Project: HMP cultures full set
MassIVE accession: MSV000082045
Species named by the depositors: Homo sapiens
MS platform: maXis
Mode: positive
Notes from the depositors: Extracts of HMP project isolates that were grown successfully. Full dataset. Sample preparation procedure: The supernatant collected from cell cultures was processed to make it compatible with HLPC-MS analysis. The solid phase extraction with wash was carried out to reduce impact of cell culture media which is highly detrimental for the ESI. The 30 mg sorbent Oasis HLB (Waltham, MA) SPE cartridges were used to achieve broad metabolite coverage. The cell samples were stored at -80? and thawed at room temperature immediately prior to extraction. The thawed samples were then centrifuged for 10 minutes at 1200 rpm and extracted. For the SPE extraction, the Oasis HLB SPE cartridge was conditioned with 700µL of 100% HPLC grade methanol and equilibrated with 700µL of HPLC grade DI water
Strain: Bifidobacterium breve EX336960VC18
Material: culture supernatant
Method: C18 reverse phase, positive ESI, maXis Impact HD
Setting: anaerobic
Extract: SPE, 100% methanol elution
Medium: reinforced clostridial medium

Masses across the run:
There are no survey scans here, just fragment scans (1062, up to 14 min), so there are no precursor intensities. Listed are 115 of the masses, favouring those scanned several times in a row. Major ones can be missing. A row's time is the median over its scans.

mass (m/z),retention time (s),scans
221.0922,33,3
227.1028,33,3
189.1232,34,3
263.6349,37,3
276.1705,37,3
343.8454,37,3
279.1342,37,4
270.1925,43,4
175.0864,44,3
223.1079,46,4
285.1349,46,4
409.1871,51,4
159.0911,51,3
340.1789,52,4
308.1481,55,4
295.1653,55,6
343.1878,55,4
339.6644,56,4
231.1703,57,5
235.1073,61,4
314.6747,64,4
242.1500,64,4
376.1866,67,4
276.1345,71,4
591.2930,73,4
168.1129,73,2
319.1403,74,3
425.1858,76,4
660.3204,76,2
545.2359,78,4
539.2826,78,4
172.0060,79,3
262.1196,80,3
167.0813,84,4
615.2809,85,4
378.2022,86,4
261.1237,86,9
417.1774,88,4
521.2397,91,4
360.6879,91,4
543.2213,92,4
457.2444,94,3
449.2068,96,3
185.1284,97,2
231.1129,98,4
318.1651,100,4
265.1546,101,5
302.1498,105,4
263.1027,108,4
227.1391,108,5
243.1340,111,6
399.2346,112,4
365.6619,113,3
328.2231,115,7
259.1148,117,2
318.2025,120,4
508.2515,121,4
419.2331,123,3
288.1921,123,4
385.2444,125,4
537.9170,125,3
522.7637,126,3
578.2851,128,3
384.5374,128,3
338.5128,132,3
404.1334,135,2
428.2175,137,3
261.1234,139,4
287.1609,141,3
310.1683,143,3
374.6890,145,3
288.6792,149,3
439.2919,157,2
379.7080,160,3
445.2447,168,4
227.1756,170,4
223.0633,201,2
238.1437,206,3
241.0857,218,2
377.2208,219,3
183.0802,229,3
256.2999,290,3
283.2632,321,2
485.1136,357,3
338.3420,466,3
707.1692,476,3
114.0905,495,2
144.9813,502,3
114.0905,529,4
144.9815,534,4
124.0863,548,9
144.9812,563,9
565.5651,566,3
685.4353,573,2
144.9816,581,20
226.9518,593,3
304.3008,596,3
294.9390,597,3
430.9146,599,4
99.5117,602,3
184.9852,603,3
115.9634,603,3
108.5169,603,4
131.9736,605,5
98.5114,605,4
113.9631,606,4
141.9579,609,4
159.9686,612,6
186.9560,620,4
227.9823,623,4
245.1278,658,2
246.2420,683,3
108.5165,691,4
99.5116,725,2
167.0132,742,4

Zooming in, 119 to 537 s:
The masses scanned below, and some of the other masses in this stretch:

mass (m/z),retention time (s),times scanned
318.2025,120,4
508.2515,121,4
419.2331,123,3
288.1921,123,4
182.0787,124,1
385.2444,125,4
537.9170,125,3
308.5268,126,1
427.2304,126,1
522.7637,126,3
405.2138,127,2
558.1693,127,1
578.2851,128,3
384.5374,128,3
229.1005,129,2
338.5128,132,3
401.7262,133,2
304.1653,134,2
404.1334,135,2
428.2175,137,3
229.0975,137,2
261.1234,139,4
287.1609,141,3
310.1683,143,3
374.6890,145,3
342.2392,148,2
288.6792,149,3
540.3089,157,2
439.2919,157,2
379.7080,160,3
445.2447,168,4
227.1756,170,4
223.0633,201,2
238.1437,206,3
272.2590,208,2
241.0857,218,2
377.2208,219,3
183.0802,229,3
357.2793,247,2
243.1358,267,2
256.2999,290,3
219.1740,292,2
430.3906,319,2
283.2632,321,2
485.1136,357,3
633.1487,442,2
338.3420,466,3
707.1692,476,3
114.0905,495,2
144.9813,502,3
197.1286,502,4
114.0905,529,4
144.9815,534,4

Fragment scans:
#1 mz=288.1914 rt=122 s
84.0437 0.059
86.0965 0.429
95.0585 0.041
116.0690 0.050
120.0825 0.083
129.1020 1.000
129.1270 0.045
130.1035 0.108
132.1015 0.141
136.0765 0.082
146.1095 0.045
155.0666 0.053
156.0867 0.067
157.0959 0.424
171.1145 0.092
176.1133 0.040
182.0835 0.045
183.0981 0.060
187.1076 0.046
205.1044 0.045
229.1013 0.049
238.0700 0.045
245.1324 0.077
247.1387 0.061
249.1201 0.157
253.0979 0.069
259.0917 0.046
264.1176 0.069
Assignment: Ion C13H26N3O4+, likely [M+H]+ of C13H25N3O4; structure open. Likely class: Carboxylic acids and derivatives.
Possible structures for C13H25N3O4 [M+H]+ (probability): Gly-Val-Leu, CC(C)CC(NC(=O)C(NC(=O)CN)C(C)C)C(=O)O, p=14%; Gly-Val-Ile, CCC(C)C(NC(=O)C(NC(=O)CN)C(C)C)C(=O)O, p=8%; not listed, p=78%
Peak formulas, by exact mass: 84.0437 = C4H6NO+; 86.0965 = C5H12N+; 116.0690 = C5H10NO2+; 129.1020 = C6H13N2O+; 129.1270 = C8H17O+; 132.1015 = C6H14NO2+; 136.0765 = C8H10NO+; 157.0959 = C7H13N2O2+; 187.1076 = C8H15N2O3+

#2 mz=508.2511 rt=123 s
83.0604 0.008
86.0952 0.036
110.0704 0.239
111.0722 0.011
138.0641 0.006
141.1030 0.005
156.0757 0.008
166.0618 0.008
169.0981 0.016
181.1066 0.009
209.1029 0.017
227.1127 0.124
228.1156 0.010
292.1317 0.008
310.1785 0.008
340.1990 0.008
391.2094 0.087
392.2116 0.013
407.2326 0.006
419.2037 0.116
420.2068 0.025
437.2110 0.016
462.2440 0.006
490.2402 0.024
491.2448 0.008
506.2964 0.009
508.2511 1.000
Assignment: Ion C22H34N7O7+, likely [M+H]+ of C22H33N7O7; structure open. Likely class: Polypeptides.
Possible structures for C22H33N7O7 [M+H]+ (probability): CC(C)CC(NC(=O)CNC(=O)C1CCC(=O)N1)C(=O)NC(Cc1cnc[nH]1)C(=O)NC(C)C(=O)O (in silico), p=12%; CCC(C)C(NC(=O)CNC(=O)C1CCC(=O)N1)C(=O)NC(Cc1cnc[nH]1)C(=O)NC(C)C(=O)O (in silico), p=7%; not listed, p=81%
Peak formulas, by exact mass: 86.0952 = C5H12N+; 110.0704 = C5H8N3+; 391.2094 = C18H27N6O4+; 419.2037 = C19H27N6O5+; 437.2110 = C19H29N6O6+; 490.2402 = C22H32N7O6+; 508.2511 = C22H34N7O7+ (precursor)

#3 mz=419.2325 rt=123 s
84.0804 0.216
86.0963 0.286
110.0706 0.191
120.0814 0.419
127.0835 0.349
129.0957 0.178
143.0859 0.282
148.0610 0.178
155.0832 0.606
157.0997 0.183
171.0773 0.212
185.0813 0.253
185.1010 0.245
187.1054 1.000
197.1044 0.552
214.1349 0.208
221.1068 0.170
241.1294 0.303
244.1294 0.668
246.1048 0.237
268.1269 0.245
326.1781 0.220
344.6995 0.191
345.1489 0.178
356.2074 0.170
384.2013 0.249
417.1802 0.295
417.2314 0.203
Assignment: Low-mass fragments fit 143.0859 C11H11+, 120.0814 C8H10N+, 86.0963 C5H12N+, 84.0804 C5H10N+.

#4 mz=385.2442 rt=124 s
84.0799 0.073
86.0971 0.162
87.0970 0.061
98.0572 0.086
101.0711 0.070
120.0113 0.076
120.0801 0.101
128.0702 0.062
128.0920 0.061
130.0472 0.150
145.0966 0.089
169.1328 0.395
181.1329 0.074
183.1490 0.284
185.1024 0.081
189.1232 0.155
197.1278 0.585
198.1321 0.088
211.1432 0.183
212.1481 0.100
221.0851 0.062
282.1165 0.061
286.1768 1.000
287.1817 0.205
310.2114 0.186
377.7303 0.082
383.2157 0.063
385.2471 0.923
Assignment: Precursor loses C2H5NO2 to 310.2114. Low-mass fragments fit 120.0801 C8H10N+, 101.0711 C4H9N2O+, 86.0971 C5H12N+, 84.0799 C5H10N+.

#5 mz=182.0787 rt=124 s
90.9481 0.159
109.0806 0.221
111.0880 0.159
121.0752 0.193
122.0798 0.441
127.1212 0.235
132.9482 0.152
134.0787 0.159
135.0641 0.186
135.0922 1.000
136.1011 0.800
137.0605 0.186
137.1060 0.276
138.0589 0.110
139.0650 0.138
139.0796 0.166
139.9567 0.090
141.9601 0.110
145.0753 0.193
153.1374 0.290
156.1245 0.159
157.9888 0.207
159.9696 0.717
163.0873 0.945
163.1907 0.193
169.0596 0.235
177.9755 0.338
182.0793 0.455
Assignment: Low-mass fragments fit 121.0752 C7H9N2+.

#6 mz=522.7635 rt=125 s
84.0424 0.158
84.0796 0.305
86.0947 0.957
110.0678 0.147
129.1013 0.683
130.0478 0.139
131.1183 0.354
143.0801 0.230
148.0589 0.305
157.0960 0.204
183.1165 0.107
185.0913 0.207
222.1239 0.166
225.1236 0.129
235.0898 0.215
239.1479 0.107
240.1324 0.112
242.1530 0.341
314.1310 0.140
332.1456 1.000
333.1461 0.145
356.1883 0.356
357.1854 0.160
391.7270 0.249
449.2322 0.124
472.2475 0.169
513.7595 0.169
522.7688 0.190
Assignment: Low-mass fragments fit 131.1183 C6H15N2O+, 84.0796 C5H10N+.

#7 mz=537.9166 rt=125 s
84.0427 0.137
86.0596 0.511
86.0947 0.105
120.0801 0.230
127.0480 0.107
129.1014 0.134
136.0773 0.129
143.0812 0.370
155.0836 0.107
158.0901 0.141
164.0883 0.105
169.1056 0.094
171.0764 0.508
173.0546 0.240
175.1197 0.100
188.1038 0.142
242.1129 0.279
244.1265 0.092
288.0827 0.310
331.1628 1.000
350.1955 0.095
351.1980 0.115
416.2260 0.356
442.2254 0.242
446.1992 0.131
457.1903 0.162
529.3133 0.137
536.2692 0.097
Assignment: Low-mass fragments fit 173.0546 C6H9N2O4+, 120.0801 C8H10N+, 86.0596 C4H8NO+.

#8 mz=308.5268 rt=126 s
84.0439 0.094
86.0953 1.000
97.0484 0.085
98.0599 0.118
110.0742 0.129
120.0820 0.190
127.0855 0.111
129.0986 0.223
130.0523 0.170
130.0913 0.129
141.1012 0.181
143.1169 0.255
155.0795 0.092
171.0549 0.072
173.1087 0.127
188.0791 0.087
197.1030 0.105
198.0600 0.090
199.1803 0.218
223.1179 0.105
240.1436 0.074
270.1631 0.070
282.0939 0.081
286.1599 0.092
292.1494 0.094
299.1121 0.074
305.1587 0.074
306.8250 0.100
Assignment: Low-mass fragments fit 86.0953 C5H12N+, 84.0439 C4H6NO+.

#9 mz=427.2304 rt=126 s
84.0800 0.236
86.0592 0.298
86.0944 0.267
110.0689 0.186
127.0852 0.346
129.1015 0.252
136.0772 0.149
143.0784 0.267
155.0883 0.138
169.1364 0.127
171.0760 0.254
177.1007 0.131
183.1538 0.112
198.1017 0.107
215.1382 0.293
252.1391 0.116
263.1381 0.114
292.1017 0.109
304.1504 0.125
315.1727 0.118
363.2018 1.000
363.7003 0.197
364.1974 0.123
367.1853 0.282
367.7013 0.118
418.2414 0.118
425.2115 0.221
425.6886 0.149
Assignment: Low-mass fragments fit 86.0592 C4H8NO+, 84.0800 C5H10N+.

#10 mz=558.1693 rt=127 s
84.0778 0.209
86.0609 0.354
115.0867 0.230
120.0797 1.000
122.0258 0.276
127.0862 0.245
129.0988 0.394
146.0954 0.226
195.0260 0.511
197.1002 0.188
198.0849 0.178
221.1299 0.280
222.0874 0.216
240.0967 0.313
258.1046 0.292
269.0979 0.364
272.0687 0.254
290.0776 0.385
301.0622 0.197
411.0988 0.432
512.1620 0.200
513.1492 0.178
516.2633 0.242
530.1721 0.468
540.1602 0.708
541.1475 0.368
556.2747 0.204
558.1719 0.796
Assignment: Precursor loses H2O to 540.1602, CO to 530.1721, CH3NO to 513.1492, CH2O2 to 512.1620. Low-mass fragments fit 115.0867 C5H11N2O+, 86.0609 C4H8NO+. Ranked ion formulas (unconfirmed): C26H28N3O11+, score 0.30; C30H28N3O6S+, score 0.16.

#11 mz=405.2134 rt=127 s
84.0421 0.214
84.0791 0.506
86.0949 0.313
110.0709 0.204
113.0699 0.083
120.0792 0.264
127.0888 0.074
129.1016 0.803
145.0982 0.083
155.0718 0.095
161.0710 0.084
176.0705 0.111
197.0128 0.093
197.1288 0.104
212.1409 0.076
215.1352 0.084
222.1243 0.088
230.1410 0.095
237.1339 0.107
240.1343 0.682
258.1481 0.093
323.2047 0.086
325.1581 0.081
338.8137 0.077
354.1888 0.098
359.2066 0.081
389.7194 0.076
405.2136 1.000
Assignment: Tentative composition C20H29N4O5+. A better scan would help confirm this.
Peak formulas, by exact mass: 110.0709 = C5H8N3+; 113.0699 = C5H9N2O+; 120.0792 = C8H10N+; 129.1016 = C6H13N2O+; 155.0718 = C11H9N+•; 161.0710 = C9H9N2O+; 176.0705 = C10H10NO2+; 197.1288 = C10H17N2O2+; 230.1410 = C14H18N2O+•; 237.1339 = C11H17N4O2+; 240.1343 = C11H18N3O3+; 258.1481 = C16H20NO2+; 323.2047 = C16H27N4O3+; 354.1888 = C16H26N4O5+•; 359.2066 = C19H27N4O3+; 405.2136 = C20H29N4O5+ (precursor)

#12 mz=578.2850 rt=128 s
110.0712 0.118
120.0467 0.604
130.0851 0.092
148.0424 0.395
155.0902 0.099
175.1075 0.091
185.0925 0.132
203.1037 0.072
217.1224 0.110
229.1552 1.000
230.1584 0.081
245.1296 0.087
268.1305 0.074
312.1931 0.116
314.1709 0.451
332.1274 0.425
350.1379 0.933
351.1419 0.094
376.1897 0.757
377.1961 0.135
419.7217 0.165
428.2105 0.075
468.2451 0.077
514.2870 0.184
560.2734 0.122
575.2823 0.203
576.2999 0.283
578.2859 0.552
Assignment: Ion C24H44N5O9S+, likely [M+H]+ of C24H43N5O9S; structure open.
Possible structures for C24H43N5O9S [M+H]+ (probability): CC(C)CC(NC(=O)C1CCCN1C(=O)C(CCS(C)=O)NC(=O)C(NC(=O)C(N)C(C)O)C(C)O)C(=O)O (in silico), p=7%; CCC(C)C(NC(=O)C1CCCN1C(=O)C(CCS(C)=O)NC(=O)C(NC(=O)C(N)C(C)O)C(C)O)C(=O)O (in silico), p=3%; not listed, p=90%
Peak formulas, by exact mass: 110.0712 = C5H8N3+; 120.0467 = C4H10NOS+; 130.0851 = C6H12NO2+; 148.0424 = C5H10NO2S+; 175.1075 = C7H15N2O3+; 185.0925 = C8H13N2O3+; 217.1224 = C14H17O2+; 229.1552 = C11H21N2O3+; 314.1709 = C14H24N3O5+; 332.1274 = C13H22N3O5S+; 350.1379 = C13H24N3O6S+; 376.1897 = C16H30N3O5S+; 560.2734 = C24H42N5O8S+; 578.2859 = C24H44N5O9S+ (precursor)

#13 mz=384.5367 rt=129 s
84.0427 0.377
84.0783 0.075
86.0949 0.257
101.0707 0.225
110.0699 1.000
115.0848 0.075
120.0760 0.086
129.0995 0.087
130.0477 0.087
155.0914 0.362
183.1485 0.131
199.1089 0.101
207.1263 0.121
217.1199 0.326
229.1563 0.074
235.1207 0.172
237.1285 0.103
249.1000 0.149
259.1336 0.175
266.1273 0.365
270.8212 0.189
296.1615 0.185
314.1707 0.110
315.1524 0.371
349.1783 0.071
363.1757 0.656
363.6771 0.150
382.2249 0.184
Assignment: Low-mass fragments fit 101.0707 C4H9N2O+.

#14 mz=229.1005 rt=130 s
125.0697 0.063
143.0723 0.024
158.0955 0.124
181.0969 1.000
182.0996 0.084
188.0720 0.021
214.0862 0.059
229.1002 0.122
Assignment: Tentatively cyclo(methionylpropyl), CSCCC1NC(=O)C2CCCN2C1=O or a related isomer (C10H16N2O2S, [M+H]+). Likely class: Carboxylic acids and derivatives.
Peak formulas, by exact mass: 125.0697 = C6H9N2O+; 181.0969 = C9H13N2O2+; 229.1002 = C10H17N2O2S+ (precursor)

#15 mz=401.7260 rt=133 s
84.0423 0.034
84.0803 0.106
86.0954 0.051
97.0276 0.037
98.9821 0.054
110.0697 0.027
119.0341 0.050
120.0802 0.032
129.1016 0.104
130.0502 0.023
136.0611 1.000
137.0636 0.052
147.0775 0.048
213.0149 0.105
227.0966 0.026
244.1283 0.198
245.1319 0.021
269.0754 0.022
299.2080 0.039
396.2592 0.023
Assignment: Low-mass fragments fit 86.0954 C5H12N+, 84.0803 C5H10N+.

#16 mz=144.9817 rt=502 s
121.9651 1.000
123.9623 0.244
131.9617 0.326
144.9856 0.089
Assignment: Likely inorganic or metal-containing ion.

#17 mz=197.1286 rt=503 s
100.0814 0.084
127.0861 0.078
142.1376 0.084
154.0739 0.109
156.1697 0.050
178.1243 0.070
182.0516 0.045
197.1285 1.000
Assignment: Tentative composition C10H17N2O2+.

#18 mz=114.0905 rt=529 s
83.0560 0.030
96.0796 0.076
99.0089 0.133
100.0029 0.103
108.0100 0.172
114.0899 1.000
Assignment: Tentative composition C6H12NO+.

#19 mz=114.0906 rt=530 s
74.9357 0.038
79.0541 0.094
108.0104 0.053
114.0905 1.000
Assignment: The ion is C6H12NO+. A better scan would help confirm this.
Peak formulas, by exact mass: 79.0541 = C6H7+; 114.0905 = C6H12NO+ (precursor)

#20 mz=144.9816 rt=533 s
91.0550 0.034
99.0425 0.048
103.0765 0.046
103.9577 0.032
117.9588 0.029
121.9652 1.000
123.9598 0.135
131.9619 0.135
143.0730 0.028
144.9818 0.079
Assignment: Likely inorganic or metal-containing ion.

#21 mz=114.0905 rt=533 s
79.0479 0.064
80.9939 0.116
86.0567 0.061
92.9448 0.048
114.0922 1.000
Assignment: The ion is C6H12NO+. A better scan would help confirm this.

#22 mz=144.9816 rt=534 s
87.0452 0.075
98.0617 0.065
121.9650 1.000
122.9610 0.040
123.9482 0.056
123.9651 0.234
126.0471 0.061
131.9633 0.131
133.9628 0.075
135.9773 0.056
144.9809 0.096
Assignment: Likely inorganic or metal-containing ion.

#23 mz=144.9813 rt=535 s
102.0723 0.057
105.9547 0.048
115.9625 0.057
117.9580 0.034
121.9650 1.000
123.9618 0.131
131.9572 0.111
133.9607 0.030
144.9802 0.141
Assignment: Tentative composition C2H7ClO3P+. A better scan would help confirm this. Some main peaks are unassigned, so the spectrum may be mixed.

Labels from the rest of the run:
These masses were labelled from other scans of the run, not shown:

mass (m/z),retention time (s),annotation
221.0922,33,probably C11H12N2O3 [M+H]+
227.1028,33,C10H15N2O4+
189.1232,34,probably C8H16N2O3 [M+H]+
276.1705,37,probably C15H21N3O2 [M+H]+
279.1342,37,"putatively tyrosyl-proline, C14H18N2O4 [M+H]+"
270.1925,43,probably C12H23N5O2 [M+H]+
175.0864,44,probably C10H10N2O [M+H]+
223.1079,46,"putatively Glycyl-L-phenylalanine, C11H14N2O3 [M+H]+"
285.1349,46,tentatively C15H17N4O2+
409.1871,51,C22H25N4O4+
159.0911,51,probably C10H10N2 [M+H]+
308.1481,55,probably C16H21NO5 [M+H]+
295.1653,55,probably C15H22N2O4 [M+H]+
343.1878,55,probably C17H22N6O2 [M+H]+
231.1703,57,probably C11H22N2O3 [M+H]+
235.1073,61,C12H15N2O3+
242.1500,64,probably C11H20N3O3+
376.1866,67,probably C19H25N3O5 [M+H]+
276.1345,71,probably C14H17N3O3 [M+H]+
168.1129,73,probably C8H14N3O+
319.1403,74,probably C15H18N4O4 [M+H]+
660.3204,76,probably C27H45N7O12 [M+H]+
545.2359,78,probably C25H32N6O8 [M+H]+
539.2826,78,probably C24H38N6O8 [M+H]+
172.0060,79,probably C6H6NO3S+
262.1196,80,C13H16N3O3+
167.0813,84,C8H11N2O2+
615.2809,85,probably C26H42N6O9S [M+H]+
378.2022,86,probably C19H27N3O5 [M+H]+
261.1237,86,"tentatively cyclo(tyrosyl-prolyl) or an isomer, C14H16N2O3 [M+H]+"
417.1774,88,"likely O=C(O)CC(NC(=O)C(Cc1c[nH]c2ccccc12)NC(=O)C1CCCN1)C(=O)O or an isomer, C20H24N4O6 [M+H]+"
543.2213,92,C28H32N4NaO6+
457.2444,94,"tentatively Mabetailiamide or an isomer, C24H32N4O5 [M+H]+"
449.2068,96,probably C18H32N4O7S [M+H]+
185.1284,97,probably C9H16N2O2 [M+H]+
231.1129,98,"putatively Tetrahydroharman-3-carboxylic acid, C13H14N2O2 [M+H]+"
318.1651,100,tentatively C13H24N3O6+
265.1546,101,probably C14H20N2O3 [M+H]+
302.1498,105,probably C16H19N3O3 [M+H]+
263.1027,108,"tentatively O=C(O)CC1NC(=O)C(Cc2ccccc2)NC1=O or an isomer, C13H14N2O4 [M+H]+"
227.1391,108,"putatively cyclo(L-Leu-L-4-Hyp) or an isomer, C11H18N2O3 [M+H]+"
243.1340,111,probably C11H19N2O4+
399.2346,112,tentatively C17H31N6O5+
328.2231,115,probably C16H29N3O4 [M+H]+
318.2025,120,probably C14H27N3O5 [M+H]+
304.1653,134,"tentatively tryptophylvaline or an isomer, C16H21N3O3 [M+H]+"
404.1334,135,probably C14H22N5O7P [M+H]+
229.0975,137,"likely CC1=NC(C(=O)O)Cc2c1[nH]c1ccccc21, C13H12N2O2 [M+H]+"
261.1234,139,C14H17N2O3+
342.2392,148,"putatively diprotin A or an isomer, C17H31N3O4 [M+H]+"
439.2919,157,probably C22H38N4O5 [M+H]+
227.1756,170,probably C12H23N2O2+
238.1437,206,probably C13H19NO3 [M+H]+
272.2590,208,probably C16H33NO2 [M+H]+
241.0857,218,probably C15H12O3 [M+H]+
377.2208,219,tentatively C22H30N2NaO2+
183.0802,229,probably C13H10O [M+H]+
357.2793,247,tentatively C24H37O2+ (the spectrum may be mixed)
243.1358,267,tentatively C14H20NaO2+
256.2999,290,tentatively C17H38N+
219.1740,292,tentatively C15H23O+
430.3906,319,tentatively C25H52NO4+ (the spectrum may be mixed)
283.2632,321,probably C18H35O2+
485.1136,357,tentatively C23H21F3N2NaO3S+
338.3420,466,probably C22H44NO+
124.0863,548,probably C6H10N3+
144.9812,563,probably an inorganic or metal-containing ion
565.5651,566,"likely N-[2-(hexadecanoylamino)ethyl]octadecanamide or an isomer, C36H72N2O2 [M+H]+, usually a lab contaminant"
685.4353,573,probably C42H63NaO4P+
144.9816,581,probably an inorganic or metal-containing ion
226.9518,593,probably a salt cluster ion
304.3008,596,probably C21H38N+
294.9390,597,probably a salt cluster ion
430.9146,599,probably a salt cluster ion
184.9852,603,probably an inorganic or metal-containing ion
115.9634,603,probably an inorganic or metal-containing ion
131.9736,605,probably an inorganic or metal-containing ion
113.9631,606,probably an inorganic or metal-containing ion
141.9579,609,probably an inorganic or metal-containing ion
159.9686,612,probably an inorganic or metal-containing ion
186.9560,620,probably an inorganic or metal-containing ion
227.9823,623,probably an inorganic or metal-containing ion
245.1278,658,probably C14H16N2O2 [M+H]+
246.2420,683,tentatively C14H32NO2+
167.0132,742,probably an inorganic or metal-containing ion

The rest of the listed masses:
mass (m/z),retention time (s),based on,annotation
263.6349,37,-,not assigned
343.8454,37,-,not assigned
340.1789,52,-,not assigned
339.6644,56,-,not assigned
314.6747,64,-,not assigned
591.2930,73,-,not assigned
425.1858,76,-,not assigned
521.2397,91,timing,probably [2M+H]+ of the molecule that gives 261.1237 (tentatively cyclo(tyrosyl-prolyl) or an isomer)
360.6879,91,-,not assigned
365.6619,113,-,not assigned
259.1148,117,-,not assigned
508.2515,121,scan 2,probably C22H33N7O7 [M+H]+
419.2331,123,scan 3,not assigned
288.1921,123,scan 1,probably C13H25N3O4 [M+H]+
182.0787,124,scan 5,not assigned
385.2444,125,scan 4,not assigned
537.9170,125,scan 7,not assigned
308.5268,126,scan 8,not assigned
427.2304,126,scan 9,not assigned
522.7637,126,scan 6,not assigned
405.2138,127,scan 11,tentatively C20H29N4O5+
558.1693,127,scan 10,not assigned
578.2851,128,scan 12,probably C24H43N5O9S [M+H]+
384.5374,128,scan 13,not assigned
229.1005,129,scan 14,"tentatively cyclo(methionylpropyl) or an isomer, C10H16N2O2S [M+H]+"
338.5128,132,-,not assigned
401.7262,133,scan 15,not assigned
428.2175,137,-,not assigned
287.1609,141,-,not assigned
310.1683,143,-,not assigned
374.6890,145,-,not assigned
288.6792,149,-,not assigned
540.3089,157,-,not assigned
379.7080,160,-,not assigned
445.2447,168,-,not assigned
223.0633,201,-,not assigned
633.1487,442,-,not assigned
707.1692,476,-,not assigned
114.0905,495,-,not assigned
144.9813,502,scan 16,probably an inorganic or metal-containing ion
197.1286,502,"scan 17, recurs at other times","tentatively C10H17N2O2+ (perhaps background, or a peak's tail)"
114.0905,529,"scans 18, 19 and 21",tentatively C6H12NO+
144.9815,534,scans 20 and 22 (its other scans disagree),probably an inorganic or metal-containing ion
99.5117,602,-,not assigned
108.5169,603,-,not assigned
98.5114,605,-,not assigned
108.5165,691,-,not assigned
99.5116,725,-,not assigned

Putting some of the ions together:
- At 86 s, 2 masses probably come from one molecule, tentatively cyclo(tyrosyl-prolyl) or an isomer (C14H16N2O3): 261.1237 [M+H]+ and 521.2397 [2M+H]+.